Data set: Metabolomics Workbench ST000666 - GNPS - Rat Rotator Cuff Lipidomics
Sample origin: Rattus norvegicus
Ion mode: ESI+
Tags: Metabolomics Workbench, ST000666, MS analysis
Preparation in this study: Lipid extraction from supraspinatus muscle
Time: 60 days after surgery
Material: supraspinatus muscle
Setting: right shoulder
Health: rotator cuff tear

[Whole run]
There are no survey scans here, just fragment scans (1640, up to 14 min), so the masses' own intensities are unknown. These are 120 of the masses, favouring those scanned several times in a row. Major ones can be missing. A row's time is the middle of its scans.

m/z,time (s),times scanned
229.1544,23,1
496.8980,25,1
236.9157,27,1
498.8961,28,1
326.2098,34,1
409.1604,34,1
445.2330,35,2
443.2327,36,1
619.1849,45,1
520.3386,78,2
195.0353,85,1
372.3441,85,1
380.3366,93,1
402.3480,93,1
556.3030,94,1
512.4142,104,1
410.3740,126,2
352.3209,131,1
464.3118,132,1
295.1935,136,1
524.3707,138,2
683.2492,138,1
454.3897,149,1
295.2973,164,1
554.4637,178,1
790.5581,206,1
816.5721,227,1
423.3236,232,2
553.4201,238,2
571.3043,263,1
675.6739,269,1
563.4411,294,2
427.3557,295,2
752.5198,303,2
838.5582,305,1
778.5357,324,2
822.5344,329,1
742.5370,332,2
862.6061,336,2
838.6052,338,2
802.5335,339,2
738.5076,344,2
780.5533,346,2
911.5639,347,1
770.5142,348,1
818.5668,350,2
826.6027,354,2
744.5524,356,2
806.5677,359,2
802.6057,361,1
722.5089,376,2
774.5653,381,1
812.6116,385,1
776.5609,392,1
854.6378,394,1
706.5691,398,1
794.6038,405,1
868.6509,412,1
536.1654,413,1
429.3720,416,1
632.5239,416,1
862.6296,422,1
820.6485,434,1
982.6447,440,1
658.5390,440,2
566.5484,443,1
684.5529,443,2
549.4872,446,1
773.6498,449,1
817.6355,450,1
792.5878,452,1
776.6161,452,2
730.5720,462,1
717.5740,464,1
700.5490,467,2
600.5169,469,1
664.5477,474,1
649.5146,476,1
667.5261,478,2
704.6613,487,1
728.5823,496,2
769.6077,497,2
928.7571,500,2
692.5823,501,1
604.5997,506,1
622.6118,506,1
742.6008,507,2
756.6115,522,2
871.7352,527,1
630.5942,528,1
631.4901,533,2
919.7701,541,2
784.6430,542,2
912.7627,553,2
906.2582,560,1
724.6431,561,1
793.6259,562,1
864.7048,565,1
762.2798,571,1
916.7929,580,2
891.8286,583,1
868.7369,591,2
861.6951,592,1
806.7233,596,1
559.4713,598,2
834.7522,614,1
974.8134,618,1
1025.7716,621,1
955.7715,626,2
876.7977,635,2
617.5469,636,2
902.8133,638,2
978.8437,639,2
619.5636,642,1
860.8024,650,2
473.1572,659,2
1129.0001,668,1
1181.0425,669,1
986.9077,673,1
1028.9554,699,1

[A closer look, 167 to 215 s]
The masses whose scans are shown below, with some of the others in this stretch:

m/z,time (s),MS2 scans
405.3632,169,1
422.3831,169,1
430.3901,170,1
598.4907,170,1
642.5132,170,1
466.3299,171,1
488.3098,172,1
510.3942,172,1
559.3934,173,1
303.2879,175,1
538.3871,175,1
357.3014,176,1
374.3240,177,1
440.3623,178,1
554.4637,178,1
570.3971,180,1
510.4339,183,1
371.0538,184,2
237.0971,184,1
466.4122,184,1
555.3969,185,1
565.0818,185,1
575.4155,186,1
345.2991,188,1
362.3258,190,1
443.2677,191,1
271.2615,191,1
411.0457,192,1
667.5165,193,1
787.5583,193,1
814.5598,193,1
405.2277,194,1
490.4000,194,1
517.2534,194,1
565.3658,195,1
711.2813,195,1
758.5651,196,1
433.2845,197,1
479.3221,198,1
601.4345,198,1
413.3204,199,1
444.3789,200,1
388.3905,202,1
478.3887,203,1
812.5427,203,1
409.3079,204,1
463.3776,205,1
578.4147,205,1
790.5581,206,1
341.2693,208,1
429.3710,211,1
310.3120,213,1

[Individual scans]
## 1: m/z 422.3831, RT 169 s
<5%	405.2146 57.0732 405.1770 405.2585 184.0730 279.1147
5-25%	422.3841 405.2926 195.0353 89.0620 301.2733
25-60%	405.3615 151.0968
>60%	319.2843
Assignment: Tentative composition C23H52NO5+. The call may need more than this one scan. (p = 0.65).
Annotated peaks: 422.3841: C23H52NO5+ (precursor); 319.2843: C18H39O4+ loss of C5H13NO; 151.0968: C6H15O4+
Chance of each structure for C23H48O5 [M+NH4]+: 2-[2-[2-(2-pentadecoxyethoxy)ethoxy]ethoxy]ethanol, CCCCCCCCCCCCCCCOCCOCCOCCOCCO, p=26%; none of these, p=74%

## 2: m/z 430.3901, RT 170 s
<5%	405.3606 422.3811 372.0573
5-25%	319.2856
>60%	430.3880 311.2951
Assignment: Ranked ion formulas (unconfirmed): C25H52NO4+ 0.19. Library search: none.

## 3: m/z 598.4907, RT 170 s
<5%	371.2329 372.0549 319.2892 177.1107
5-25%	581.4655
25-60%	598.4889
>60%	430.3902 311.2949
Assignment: Losses from the precursor: NH3 to 581.4655. Ranked ion formulas (unconfirmed): C37H64N3O3+ 0.17. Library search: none.

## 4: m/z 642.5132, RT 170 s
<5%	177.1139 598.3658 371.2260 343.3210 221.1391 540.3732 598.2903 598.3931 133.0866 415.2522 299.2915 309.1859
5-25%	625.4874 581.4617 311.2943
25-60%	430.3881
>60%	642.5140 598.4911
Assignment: Tentative composition C33H72NO10+. The call may need more than this one scan.

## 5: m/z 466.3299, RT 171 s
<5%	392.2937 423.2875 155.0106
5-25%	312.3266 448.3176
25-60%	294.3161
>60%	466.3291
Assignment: The ion is C23H49NO6P+. (p = 1.00).
Annotated peaks: 466.3291: C23H49NO6P+ (precursor); 448.3176: C23H47NO5P+ loss of H2O; 392.2937: C20H43NO4P+ loss of C3H6O2; 312.3266: C20H42NO+ loss of C3H7O5P; 294.3161: C20H40N+ loss of C3H9O6P

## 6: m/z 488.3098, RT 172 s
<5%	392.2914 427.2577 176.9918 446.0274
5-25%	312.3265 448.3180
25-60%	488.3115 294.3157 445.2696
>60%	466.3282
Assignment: Tentative composition C23H48NNaO6P+. (p = 0.75). Class: Glycerophospholipids.
Annotated peaks: 488.3115: C23H48NNaO6P+ (precursor); 445.2696: C21H43NaO6P+ loss of C2H5N; 427.2577: C21H41NaO5P+ loss of C2H7NO; 392.2914: C20H43NO4P+ loss of C3H5NaO2; 312.3265: C20H42NO+ loss of C3H6NaO5P; 294.3157: C20H40N+ loss of C3H8NaO6P

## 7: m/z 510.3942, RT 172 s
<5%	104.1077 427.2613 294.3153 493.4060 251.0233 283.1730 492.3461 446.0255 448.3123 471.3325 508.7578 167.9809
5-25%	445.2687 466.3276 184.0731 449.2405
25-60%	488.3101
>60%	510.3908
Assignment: Tentative composition C26H57NO6P+. This scan alone may not settle the call.

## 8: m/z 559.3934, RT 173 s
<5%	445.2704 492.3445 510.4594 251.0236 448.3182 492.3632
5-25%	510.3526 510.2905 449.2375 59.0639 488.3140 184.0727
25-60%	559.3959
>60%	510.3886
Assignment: Ranked ion formulas (unconfirmed): C29H55N2O8+ 0.11. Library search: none.

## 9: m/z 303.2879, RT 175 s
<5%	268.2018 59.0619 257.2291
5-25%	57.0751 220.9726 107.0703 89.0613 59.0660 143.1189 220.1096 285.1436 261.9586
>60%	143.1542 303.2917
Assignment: Tentative composition C18H39O3+. The call may need more than this one scan. Some main peaks are unassigned, so the spectrum may be mixed.

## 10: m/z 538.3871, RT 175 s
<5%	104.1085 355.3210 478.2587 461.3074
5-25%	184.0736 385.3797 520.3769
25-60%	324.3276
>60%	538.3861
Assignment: Lipid: LPC 19:0 (C27H56NO7P, [M+H]+).
Annotated peaks: 538.3861: C27H57NO7P+ (precursor); 520.3769: C27H55NO6P+ loss of H2O; 324.3276: C21H42NO+; 184.0736: C5H15NO4P+

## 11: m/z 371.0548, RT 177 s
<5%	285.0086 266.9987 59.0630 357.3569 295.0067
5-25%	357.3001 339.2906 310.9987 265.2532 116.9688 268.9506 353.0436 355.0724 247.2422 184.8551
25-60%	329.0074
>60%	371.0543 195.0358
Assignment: Reads as metal adduct ion. This scan alone may not settle the call. (p = 0.68)

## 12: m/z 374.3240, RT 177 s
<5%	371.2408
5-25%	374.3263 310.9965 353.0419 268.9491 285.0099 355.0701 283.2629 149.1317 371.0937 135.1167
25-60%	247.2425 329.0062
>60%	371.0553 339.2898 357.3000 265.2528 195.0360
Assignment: The ion is C21H44NO4+. (p = 0.96). Class: Glycerolipids. This scan alone may not settle the call.
Annotated peaks: 374.3263: C21H44NO4+ (precursor); 357.3000: C21H41O4+ loss of NH3; 339.2898: C21H39O3+ loss of H2O + NH3; 283.2629: C18H35O2+ loss of C3H9NO2; 265.2528: C18H33O+; 247.2425: C18H31+; 149.1317: C11H17+; 135.1167: C10H15+

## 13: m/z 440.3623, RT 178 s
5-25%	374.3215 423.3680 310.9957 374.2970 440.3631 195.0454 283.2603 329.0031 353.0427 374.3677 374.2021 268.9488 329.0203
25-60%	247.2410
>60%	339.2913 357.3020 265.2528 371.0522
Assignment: Ranked ion formulas (unconfirmed): C28H46N3O+ 0.12. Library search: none.

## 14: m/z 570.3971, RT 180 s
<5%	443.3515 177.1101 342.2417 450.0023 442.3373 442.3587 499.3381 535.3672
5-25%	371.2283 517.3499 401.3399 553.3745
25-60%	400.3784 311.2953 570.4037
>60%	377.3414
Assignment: Tentative composition C31H56NO8+. (p = 0.56).
Annotated peaks: 570.4037: C31H56NO8+ (precursor); 553.3745: C31H53O8+ loss of NH3; 517.3499: C31H49O6+ loss of 2 H2O + NH3; 401.3399: C27H45O2+ loss of C4H11NO6; 400.3784: C24H50NO3+ loss of C7H6O5; 377.3414: C25H45O2+ loss of C6H11NO6; 311.2953: C20H39O2+

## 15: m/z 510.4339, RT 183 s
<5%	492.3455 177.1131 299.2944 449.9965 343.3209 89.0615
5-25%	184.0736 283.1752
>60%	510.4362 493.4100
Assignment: [M+NH4]+ of C27H56O7; a weak lead is CCCCCCCCCCCCCCCOCCOCCOCCOCCOCCOCCO or something close to it. (p = 0.51). Class: Organooxygen compounds.
Annotated peaks: 510.4362: C27H60NO7+ (precursor); 493.4100: C27H57O7+ loss of NH3; 283.1752: C12H27O7+

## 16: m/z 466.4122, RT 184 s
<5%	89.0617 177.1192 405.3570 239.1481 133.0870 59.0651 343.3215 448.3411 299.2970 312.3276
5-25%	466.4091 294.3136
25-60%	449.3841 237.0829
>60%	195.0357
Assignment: Tentative composition C25H56NO6+. This scan alone may not settle the call. Some main peaks are unassigned, so the spectrum may be mixed.

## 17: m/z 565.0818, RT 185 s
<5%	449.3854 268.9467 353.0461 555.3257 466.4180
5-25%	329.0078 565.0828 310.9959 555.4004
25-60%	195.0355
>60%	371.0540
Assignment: Ranked ion formulas (unconfirmed): C16H27N2O16P2+ 0.26. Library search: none.

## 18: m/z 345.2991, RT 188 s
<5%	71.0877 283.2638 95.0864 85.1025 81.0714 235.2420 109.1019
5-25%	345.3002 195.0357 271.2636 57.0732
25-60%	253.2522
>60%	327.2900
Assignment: The ion is C20H41O4+. (p = 1.00).
Annotated peaks: 345.3002: C20H41O4+ (precursor); 327.2900: C20H39O3+ loss of H2O; 283.2638: C18H35O2+ loss of C2H6O2; 271.2636: C17H35O2+ loss of C3H6O2; 253.2522: C17H33O+ loss of C3H8O3

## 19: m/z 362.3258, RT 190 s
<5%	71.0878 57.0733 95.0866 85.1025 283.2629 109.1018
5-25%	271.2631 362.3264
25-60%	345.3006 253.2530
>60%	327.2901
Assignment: Likely the lipid MG 17:0 (C20H40O4, [M+NH4]+). (p = 0.83).
Annotated peaks: 362.3264: C20H44NO4+ (precursor); 345.3006: C20H41O4+ loss of NH3; 327.2901: C20H39O3+ loss of H2O + NH3; 271.2631: C17H35O2+ loss of C3H9NO2; 253.2530: C17H33O+

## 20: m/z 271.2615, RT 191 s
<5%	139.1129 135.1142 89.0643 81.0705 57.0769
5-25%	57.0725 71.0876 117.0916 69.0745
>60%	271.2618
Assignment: Tentative composition C17H35O2+.

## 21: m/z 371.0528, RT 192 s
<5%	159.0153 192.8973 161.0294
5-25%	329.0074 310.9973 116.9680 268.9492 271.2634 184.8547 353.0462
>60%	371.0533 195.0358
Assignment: Reads as metal adduct ion. (p = 0.78)

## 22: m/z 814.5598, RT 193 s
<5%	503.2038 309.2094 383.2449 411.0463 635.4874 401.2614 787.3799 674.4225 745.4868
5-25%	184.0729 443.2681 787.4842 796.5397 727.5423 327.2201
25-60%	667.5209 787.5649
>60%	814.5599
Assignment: Likely the lipid PC 36:4;O2 (C44H80NO10P, [M+H]+). This scan alone may not settle the call. (p = 0.74).
Annotated peaks: 814.5599: C44H81NO10P+ (precursor); 727.5423: C44H73NO7+•; 667.5209: C43H72O3P+; 635.4874: C38H67O7+ loss of C6H14NO3P; 503.2038: C23H36O10P+; 443.2681: C26H37NO5+•; 383.2449: C21H35O6+; 327.2201: C21H29NO2+•; 184.0729: C5H15NO4P+

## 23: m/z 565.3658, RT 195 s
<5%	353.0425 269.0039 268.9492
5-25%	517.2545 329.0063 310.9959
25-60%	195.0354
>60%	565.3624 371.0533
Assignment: Tentative composition C29H54N2NaO5S+. This ion alone may not settle the call.

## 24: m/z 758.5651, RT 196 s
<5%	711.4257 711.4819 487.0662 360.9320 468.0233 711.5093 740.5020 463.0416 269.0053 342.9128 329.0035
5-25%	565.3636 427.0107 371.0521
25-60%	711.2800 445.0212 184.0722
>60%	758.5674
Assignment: Lipid: PC 34:2 (C42H80NO8P, [M+H]+). Only the total of carbons and double bonds is known.

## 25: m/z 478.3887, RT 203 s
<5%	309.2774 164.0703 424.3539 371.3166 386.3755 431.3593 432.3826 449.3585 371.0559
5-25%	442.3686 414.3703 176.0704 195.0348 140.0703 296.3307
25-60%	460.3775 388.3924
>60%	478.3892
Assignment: The ion is C29H52NO4+. (p = 0.99).
Annotated peaks: 478.3892: C29H52NO4+ (precursor); 460.3775: C29H50NO3+ loss of H2O; 442.3686: C29H48NO2+ loss of 2 H2O; 388.3924: C27H50N+ loss of C2H2O4; 371.3166: C22H43O4+ loss of C7H9N; 309.2774: C20H37O2+ loss of C9H15NO2; 296.3307: C20H42N+ loss of C9H10O4; 176.0704: C10H10NO2+; 164.0703: C9H10NO2+; 140.0703: C7H10NO2+

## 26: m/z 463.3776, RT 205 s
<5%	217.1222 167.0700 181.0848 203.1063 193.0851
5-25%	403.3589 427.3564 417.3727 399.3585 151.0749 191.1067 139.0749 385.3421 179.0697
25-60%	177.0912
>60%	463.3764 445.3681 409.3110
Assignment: Likely formula C29H50O4 ([M+H]+, ion C29H51O4+). (p = 0.84).
Annotated peaks: 463.3764: C29H51O4+ (precursor); 445.3681: C29H49O3+ loss of H2O; 427.3564: C29H47O2+ loss of 2 H2O; 417.3727: C28H49O2+ loss of CH2O2; 403.3589: C27H47O2+ loss of C2H4O2; 217.1222: C14H17O2+; 203.1063: C13H15O2+; 191.1067: C12H15O2+; 179.0697: C10H11O3+; 177.0912: C11H13O2+; 167.0700: C9H11O3+; 151.0749: C9H11O2+; 139.0749: C8H11O2+
Chance of each structure for C29H50O4 [M+H]+: CC1=C(C)C(=O)C2(CCC(C)(O)CCCC(C)CCCC(C)CCCC(C)C)OC2(C)C1=O, p=12%; Alpha-Tocospiro A, CC(=O)C1(O)C(C)=C(C)C(=O)C12CCC(C)(CCCC(C)CCCC(C)CCCC(C)C)O2, p=11%; CC1=C(CCC(C)(O)CCCC(C)CCCC(C)CCCC(C)C)C(=O)C2(C)OC2(C)C1=O, p=11%; CC(=O)C12OC(C)(CCCC(C)CCCC(C)CCCC(C)C)CCC1(O)C(=O)C(C)=C2C, p=5%; CC1=C2CCC(C)(CCCC(C)CCCC(C)CCCC(C)C)OC23OC3(C)C(C)(O)C1=O, p=3%; none of these, p=58%

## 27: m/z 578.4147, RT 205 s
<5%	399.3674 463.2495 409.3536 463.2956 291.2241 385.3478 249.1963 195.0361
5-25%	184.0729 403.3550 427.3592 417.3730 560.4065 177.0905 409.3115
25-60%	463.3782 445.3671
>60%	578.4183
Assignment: Likely formula C30H60NO7P ([M+H]+, ion C30H61NO7P+). (p = 0.86). Class: Glycerophospholipids.
Annotated peaks: 578.4183: C30H61NO7P+ (precursor); 560.4065: C30H59NO6P+ loss of H2O; 463.3782: C29H51O4+; 445.3671: C29H49O3+; 427.3592: C29H47O2+; 417.3730: C28H49O2+; 403.3550: C27H47O2+; 184.0729: C5H15NO4P+; 177.0905: C11H13O2+

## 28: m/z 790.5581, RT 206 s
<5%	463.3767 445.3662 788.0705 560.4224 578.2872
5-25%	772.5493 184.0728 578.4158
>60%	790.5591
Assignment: Tentative composition C42H81NO10P+. (p = 0.86). Class: Glycerophospholipids.
Annotated peaks: 790.5591: C42H81NO10P+ (precursor); 772.5493: C42H79NO9P+ loss of H2O; 578.4158: C30H61NO7P+; 463.3767: C29H51O4+; 445.3662: C29H49O3+; 184.0728: C5H15NO4P+

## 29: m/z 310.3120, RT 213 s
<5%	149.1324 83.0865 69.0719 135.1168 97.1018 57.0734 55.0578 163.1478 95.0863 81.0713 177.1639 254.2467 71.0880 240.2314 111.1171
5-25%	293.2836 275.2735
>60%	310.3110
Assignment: Low-mass fragments fit 111.1171 C8H15+, 97.1018 C7H13+, 95.0863 C7H11+, 83.0865 C6H11+. No confident formula. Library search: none.

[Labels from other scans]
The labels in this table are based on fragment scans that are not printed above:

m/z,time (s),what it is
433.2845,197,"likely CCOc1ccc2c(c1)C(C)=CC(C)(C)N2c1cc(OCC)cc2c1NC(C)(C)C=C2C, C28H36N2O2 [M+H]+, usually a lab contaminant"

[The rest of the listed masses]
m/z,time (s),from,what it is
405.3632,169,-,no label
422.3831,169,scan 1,tentatively C23H52NO5+
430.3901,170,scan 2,no label
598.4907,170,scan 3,no label
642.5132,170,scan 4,tentatively C33H72NO10+
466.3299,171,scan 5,C23H49NO6P+
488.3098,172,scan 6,tentatively C23H48NNaO6P+
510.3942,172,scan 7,tentatively C26H57NO6P+
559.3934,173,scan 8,no label
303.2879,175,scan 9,tentatively C18H39O3+ (the spectrum may be mixed)
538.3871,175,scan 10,"LPC 19:0, C27H56NO7P [M+H]+"
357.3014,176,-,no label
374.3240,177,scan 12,probably C21H44NO4+
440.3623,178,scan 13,no label
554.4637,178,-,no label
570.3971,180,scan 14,tentatively C31H56NO8+
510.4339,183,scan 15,"tentatively CCCCCCCCCCCCCCCOCCOCCOCCOCCOCCOCCO or an isomer, C27H56O7 [M+NH4]+, usually a lab contaminant"
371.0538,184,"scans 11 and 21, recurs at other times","probably a metal adduct ion (perhaps background, or a peak's tail)"
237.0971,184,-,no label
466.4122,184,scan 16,tentatively C25H56NO6+ (the spectrum may be mixed)
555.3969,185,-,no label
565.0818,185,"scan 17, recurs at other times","no label (perhaps background, or a peak's tail)"
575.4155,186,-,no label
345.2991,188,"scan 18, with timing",probably [M+H]+ of the molecule that gives 362.3258 (likely MG 17:0)
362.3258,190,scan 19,"likely MG 17:0, C20H40O4 [M+NH4]+"
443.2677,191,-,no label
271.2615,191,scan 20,tentatively C17H35O2+
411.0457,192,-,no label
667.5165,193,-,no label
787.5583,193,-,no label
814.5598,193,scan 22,"likely PC 36:4;O2, C44H80NO10P [M+H]+"
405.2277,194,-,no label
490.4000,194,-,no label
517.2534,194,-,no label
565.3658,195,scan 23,tentatively C29H54N2NaO5S+
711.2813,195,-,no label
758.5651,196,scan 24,"PC 34:2, C42H80NO8P [M+H]+"
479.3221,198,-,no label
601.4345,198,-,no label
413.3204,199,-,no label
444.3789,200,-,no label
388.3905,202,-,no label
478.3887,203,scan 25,C29H52NO4+
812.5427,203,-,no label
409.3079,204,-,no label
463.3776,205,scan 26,probably C29H50O4 [M+H]+
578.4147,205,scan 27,probably C30H60NO7P [M+H]+
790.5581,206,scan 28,tentatively C42H81NO10P+
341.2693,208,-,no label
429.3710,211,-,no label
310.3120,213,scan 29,no label

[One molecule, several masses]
- At 190 s, 2 masses probably come from one molecule, likely MG 17:0 (C20H40O4): 362.3258 [M+NH4]+ and 345.2991 [M+H]+.